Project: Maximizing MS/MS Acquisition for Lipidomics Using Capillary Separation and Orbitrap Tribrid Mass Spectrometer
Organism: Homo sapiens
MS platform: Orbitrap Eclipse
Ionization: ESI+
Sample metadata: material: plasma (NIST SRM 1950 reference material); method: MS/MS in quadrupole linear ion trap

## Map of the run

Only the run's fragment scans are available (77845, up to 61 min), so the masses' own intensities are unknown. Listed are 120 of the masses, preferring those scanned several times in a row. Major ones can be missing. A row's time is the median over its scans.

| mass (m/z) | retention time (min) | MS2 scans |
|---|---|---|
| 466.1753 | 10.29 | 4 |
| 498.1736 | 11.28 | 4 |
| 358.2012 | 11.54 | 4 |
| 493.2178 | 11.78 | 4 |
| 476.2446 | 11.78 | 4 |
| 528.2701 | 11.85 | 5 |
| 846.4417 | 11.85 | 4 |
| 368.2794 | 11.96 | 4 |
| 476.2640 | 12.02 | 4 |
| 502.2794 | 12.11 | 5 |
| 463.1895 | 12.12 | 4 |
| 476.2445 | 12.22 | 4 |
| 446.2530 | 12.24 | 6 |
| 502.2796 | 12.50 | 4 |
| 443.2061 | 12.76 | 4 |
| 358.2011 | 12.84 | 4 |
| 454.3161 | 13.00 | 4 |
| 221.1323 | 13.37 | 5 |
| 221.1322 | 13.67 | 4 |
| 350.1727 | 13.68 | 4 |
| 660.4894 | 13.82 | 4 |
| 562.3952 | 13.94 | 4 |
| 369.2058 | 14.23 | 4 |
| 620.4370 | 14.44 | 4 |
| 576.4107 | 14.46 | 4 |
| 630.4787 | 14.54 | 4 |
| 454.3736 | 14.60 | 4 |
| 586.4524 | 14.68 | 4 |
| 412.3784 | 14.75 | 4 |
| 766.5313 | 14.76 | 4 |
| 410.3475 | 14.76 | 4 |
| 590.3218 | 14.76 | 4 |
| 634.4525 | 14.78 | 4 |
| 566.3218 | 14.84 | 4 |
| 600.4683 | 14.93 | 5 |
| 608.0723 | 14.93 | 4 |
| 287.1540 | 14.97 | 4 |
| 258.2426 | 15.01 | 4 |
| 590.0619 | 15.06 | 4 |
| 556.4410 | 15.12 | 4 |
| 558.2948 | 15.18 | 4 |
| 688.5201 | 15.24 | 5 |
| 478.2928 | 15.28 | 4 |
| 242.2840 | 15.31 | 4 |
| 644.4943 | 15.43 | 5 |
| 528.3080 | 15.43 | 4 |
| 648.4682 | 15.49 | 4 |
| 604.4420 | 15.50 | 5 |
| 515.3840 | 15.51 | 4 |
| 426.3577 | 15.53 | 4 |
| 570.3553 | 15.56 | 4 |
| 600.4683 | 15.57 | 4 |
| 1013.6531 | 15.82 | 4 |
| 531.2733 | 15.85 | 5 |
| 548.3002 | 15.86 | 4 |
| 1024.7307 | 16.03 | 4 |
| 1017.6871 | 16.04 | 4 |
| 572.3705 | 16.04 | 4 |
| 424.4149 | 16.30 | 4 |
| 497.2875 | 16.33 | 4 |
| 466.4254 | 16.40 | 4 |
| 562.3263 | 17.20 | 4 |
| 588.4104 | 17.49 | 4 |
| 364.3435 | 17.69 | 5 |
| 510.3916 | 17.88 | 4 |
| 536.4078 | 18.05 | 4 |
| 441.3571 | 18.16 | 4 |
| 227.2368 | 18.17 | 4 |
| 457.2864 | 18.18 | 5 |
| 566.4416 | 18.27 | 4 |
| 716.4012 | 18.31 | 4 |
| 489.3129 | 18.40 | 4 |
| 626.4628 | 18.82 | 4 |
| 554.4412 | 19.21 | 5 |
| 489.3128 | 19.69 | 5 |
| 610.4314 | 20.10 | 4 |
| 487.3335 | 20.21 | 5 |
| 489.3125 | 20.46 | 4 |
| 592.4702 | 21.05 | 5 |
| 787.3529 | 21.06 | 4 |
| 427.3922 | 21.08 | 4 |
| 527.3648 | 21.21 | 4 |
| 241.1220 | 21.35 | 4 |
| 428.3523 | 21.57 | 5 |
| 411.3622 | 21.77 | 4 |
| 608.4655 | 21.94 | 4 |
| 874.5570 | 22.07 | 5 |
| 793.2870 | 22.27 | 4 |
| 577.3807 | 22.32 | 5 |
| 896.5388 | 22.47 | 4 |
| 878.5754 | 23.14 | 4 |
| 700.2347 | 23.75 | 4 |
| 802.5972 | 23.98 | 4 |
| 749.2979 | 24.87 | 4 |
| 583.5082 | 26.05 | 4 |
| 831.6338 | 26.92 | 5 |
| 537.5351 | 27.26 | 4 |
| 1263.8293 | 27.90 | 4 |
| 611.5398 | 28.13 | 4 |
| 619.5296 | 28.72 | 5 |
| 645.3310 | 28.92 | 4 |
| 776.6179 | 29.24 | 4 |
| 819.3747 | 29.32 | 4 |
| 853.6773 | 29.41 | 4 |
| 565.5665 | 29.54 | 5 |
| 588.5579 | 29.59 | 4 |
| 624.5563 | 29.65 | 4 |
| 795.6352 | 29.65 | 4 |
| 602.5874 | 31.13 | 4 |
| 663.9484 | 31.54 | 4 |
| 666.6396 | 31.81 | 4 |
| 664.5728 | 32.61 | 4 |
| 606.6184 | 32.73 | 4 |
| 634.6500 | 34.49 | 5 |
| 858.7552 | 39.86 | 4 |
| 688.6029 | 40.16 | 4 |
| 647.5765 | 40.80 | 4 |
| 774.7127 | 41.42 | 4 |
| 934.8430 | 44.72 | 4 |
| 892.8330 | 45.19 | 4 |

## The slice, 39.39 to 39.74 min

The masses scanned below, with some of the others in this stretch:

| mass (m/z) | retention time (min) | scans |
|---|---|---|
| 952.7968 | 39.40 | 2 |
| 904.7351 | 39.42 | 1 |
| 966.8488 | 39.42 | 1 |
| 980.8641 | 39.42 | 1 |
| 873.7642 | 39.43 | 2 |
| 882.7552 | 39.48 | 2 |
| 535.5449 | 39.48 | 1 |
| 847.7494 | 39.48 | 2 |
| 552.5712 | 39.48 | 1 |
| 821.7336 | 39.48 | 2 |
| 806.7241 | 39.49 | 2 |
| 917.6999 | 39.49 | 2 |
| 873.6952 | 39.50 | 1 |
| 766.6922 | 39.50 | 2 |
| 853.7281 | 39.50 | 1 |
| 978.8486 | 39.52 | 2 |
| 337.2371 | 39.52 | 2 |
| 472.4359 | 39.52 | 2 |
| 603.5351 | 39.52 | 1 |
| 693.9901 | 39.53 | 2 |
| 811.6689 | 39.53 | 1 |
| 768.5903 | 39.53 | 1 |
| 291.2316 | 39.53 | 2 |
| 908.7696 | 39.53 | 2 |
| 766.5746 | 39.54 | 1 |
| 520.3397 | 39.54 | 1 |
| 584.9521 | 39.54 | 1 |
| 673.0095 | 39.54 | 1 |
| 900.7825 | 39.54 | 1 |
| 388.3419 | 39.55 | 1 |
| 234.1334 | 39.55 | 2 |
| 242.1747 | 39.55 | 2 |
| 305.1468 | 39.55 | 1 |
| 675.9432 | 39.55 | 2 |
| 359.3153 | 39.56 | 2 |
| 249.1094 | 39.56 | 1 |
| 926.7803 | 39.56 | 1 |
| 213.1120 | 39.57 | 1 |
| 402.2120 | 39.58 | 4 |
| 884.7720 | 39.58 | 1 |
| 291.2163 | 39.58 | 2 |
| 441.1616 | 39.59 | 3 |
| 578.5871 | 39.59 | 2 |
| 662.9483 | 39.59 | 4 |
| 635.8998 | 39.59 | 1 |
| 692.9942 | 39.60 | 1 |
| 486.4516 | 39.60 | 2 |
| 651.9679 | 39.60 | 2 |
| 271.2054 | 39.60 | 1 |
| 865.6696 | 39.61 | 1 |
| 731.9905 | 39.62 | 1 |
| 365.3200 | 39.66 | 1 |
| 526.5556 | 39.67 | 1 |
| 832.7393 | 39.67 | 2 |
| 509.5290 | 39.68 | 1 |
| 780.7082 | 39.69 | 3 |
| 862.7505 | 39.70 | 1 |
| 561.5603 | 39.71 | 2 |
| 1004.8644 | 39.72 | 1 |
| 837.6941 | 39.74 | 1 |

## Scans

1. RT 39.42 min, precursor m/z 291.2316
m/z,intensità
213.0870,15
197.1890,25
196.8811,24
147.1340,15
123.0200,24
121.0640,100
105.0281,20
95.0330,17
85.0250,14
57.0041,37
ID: Tentative composition C19H31O2+.

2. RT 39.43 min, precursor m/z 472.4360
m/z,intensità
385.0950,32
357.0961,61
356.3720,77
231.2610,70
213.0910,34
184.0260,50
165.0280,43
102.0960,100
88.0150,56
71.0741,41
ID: Tentative composition C28H58NO4+. Some main peaks are unassigned, so the spectrum may be mixed.

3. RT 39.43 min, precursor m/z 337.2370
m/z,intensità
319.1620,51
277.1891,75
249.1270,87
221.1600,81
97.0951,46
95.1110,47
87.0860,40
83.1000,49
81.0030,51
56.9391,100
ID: Tentative composition C20H33O4+. Some main peaks are unassigned, so the spectrum may be mixed.

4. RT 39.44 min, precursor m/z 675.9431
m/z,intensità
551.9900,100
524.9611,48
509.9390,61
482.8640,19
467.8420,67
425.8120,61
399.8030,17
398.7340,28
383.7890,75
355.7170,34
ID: Reads as inorganic or metal-containing ion. (p = 0.65)

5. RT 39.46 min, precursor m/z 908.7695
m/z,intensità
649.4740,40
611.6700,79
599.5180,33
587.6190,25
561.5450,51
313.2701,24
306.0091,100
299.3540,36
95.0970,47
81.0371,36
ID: Tentative composition C58H102NO6+. Some main peaks are unassigned, so the spectrum may be mixed.

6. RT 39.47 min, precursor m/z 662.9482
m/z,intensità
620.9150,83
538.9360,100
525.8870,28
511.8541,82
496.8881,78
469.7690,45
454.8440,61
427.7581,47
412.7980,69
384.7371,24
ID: Reads as inorganic or metal-containing ion. (p = 0.65)

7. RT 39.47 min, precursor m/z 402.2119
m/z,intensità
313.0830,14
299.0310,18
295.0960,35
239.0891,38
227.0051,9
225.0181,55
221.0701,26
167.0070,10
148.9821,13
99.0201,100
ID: Reads as siloxane background ion. A better scan would help confirm this. (p = 0.93)

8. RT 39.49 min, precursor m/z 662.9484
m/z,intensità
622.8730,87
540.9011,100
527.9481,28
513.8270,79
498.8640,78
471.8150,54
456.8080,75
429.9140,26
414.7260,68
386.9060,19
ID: Reads as inorganic or metal-containing ion. (p = 0.65)

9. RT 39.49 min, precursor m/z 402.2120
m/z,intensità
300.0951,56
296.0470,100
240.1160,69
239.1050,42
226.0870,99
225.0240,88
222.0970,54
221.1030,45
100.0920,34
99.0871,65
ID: Reads as siloxane background ion. A better scan would help confirm this. (p = 0.93)

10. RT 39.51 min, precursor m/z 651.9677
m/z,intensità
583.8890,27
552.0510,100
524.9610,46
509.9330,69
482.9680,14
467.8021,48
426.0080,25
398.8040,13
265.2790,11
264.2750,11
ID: Reads as inorganic or metal-containing ion. (p = 0.65)

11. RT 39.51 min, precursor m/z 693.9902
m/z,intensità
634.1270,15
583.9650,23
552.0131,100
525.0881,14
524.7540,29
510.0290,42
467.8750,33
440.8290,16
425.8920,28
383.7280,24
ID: Reads as inorganic or metal-containing ion. (p = 0.65)

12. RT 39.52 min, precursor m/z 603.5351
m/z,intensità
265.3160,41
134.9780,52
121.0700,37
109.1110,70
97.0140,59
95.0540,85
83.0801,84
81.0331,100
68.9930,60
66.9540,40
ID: Not annotated.

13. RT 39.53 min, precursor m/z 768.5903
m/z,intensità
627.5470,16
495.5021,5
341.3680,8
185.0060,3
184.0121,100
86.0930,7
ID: Probably PC 36:2, C44H84NO8P, as [M+H-H2O]+. (p = 0.74).
Fragment ions:
  627.5470 C38H76O4P+

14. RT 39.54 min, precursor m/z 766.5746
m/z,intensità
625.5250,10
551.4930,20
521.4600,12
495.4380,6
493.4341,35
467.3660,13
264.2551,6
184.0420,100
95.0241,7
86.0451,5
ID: Tentative composition C44H81NO7P+.

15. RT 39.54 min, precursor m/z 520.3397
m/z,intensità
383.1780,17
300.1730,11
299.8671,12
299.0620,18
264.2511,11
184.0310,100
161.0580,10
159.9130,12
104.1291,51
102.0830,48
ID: The ion is C26H51NO7P+. A better scan would help confirm this.

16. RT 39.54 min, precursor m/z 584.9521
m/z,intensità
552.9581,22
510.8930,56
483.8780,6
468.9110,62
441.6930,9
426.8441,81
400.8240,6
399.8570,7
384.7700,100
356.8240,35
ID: Reads as inorganic or metal-containing ion. (p = 0.65)

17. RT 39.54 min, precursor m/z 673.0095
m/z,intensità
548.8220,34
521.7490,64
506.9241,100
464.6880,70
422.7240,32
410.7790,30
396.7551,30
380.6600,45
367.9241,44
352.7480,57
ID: Reads as inorganic or metal-containing ion. (p = 0.65)

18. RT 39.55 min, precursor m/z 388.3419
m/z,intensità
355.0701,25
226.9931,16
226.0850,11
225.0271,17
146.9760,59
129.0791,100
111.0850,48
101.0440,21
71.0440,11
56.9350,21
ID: Tentative composition C22H46NO4+. Some main peaks are unassigned, so the spectrum may be mixed.

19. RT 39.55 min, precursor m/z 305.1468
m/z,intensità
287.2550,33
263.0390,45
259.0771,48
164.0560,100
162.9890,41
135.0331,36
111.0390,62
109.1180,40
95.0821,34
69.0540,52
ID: Tentative composition C14H22N2NaO4+. Another ion of the same compound would help confirm this.

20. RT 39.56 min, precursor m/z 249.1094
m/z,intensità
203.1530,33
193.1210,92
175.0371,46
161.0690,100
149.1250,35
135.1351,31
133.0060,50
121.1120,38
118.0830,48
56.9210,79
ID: Tentative composition C12H18NaO4+. Another ion of the same compound would help confirm this. Some main peaks are unassigned, so the spectrum may be mixed.

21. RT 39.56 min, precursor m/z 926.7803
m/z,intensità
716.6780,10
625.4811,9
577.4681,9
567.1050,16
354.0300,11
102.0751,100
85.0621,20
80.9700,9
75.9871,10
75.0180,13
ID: Tentative composition C58H104NO7+.

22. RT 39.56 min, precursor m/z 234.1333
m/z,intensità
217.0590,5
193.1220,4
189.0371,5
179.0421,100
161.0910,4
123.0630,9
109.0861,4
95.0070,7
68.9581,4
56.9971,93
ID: Tentative composition C10H20NO5+. Some main peaks are unassigned, so the spectrum may be mixed.

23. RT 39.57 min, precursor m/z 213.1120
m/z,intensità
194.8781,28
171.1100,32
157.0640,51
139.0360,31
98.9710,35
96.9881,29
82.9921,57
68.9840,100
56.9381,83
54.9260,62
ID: Tentative composition C11H17O4+. Some main peaks are unassigned, so the spectrum may be mixed.

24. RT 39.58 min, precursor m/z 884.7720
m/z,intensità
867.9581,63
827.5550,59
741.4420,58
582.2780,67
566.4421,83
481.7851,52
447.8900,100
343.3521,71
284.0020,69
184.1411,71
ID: Tentative composition C56H102NO6+. Some main peaks are unassigned, so the spectrum may be mixed.

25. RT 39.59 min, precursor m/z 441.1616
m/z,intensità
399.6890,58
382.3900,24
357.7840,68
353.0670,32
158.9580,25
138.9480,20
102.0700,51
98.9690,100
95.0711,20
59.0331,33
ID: Unknown.

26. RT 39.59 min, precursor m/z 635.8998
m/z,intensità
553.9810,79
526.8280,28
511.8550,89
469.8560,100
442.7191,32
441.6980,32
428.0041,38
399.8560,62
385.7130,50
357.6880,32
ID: Reads as inorganic or metal-containing ion. (p = 0.65)

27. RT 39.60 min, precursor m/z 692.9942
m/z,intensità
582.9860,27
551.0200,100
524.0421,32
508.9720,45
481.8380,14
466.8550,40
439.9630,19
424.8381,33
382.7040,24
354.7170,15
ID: Reads as inorganic or metal-containing ion. (p = 0.65)

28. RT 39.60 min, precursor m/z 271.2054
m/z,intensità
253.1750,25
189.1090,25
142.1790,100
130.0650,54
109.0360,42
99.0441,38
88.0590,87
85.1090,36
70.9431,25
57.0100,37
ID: Unknown.

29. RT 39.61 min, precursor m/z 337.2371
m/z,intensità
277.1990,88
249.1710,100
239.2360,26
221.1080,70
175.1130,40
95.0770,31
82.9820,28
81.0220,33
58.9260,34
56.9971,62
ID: Tentative composition C20H33O4+. Some main peaks are unassigned, so the spectrum may be mixed.

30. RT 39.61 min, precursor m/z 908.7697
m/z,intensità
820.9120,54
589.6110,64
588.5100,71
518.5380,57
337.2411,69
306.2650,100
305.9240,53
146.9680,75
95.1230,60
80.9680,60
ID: Tentative composition C58H102NO6+. Some main peaks are unassigned, so the spectrum may be mixed.

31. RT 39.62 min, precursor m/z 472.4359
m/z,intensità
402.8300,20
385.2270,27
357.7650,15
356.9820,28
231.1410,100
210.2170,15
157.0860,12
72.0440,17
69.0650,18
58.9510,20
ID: Tentative composition C28H58NO4+. Some main peaks are unassigned, so the spectrum may be mixed.

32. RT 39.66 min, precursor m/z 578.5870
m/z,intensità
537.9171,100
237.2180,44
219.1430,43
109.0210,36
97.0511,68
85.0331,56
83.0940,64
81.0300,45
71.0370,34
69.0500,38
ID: Tentative composition C38H76NO2+. Some main peaks are unassigned, so the spectrum may be mixed.

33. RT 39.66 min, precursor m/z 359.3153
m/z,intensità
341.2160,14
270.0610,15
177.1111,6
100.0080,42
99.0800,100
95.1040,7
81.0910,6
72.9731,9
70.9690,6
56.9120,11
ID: The ion is C21H43O4+. (p = 0.90).
Fragment ions:
  99.0800 C6H11O+

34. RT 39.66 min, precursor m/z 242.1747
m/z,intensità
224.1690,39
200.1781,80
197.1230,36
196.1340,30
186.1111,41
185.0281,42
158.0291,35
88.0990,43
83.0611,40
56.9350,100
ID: Mass differences fit C4H8 to 186.1111.

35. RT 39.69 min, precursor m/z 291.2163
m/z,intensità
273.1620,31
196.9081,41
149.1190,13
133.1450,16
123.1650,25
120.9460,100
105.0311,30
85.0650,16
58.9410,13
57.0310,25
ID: No confident match or formula.

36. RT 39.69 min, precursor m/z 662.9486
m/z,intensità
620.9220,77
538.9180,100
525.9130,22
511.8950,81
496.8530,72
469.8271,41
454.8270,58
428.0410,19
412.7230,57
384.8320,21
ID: Reads as inorganic or metal-containing ion. (p = 0.65)

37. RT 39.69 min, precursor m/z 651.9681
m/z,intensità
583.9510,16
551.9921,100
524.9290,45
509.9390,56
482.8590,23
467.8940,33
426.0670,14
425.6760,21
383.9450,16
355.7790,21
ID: Reads as inorganic or metal-containing ion. (p = 0.65)

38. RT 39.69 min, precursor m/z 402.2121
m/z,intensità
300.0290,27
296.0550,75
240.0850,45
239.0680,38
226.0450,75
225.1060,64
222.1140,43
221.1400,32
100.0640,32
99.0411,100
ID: Tentative composition C19H32NO8+. Some main peaks are unassigned, so the spectrum may be mixed.

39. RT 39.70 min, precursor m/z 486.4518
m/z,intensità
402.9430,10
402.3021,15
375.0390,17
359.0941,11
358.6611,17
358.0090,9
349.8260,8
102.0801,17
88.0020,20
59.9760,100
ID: Tentative composition C29H60NO4+. Some main peaks are unassigned, so the spectrum may be mixed.

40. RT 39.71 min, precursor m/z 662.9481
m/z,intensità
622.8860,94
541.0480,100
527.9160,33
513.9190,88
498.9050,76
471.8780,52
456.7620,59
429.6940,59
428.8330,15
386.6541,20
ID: Reads as inorganic or metal-containing ion. (p = 0.65)

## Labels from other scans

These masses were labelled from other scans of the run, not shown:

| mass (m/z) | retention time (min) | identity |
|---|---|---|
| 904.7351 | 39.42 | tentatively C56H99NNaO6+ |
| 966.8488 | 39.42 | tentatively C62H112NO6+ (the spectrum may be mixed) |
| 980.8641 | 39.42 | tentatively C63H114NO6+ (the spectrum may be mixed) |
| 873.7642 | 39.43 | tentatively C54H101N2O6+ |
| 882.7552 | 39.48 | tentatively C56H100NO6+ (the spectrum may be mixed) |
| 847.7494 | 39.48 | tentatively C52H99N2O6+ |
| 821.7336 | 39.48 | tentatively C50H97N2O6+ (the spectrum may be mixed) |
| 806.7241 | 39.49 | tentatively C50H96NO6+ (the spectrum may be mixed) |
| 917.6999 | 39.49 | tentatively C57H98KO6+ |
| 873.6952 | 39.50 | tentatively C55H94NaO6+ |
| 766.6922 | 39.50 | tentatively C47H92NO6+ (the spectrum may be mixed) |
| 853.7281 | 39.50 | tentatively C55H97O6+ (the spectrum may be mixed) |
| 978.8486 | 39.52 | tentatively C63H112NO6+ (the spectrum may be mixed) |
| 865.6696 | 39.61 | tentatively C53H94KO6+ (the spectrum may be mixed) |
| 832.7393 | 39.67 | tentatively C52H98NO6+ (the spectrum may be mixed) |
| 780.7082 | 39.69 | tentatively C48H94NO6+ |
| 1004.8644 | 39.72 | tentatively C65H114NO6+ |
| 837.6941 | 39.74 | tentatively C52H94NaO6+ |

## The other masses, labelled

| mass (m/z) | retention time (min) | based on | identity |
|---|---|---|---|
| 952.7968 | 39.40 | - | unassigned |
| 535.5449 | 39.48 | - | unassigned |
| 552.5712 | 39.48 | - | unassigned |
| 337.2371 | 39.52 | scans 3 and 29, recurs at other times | tentatively C20H33O4+ (the spectrum may be mixed) (perhaps background, or a peak's tail) |
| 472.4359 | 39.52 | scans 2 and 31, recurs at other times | tentatively C28H58NO4+ (the spectrum may be mixed) (perhaps background, or a peak's tail) |
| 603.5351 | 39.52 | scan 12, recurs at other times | unassigned (perhaps background, or a peak's tail) |
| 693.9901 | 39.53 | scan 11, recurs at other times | probably an inorganic or metal-containing ion (perhaps background, or a peak's tail) |
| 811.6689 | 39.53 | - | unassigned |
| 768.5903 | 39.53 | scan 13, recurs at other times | likely PC 36:2, C44H84NO8P [M+H-H2O]+ (perhaps background, or a peak's tail) |
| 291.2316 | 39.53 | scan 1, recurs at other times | tentatively C19H31O2+ (perhaps background, or a peak's tail) |
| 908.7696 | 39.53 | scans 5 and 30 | tentatively C58H102NO6+ (the spectrum may be mixed) |
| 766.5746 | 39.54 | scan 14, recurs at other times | tentatively C44H81NO7P+ (perhaps background, or a peak's tail) |
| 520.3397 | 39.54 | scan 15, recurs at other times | probably C26H51NO7P+ (perhaps background, or a peak's tail) |
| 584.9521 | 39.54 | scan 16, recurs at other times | probably an inorganic or metal-containing ion (perhaps background, or a peak's tail) |
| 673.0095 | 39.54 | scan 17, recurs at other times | probably an inorganic or metal-containing ion (perhaps background, or a peak's tail) |
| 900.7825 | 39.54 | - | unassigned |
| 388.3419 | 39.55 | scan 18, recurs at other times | tentatively C22H46NO4+ (the spectrum may be mixed) (perhaps background, or a peak's tail) |
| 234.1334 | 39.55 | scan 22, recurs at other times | tentatively C10H20NO5+ (the spectrum may be mixed) (perhaps background, or a peak's tail) |
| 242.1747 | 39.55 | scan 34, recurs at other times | unassigned (perhaps background, or a peak's tail) |
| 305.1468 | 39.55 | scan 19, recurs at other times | tentatively C14H22N2NaO4+ (perhaps background, or a peak's tail) |
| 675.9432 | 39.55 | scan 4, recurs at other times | probably an inorganic or metal-containing ion (perhaps background, or a peak's tail) |
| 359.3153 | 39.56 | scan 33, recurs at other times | C21H43O4+ (perhaps background, or a peak's tail) |
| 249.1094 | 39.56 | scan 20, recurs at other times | tentatively C12H18NaO4+ (the spectrum may be mixed) (perhaps background, or a peak's tail) |
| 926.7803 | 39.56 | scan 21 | tentatively C58H104NO7+ |
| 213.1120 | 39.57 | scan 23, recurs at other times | tentatively C11H17O4+ (the spectrum may be mixed) (perhaps background, or a peak's tail) |
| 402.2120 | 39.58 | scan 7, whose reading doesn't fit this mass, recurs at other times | unassigned (perhaps background, or a peak's tail) |
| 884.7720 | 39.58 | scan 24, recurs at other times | tentatively C56H102NO6+ (the spectrum may be mixed) (perhaps background, or a peak's tail) |
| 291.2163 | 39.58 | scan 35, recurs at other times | unassigned (perhaps background, or a peak's tail) |
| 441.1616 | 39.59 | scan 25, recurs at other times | unassigned (perhaps background, or a peak's tail) |
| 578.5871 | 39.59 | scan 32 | tentatively C38H76NO2+ (the spectrum may be mixed) |
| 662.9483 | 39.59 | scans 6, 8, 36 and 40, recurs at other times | probably an inorganic or metal-containing ion (perhaps background, or a peak's tail) |
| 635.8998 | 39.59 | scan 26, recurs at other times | probably an inorganic or metal-containing ion (perhaps background, or a peak's tail) |
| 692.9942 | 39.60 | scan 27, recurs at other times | probably an inorganic or metal-containing ion (perhaps background, or a peak's tail) |
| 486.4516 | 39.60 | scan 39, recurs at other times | tentatively C29H60NO4+ (the spectrum may be mixed) (perhaps background, or a peak's tail) |
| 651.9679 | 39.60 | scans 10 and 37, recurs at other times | probably an inorganic or metal-containing ion (perhaps background, or a peak's tail) |
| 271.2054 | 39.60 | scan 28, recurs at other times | unassigned (perhaps background, or a peak's tail) |
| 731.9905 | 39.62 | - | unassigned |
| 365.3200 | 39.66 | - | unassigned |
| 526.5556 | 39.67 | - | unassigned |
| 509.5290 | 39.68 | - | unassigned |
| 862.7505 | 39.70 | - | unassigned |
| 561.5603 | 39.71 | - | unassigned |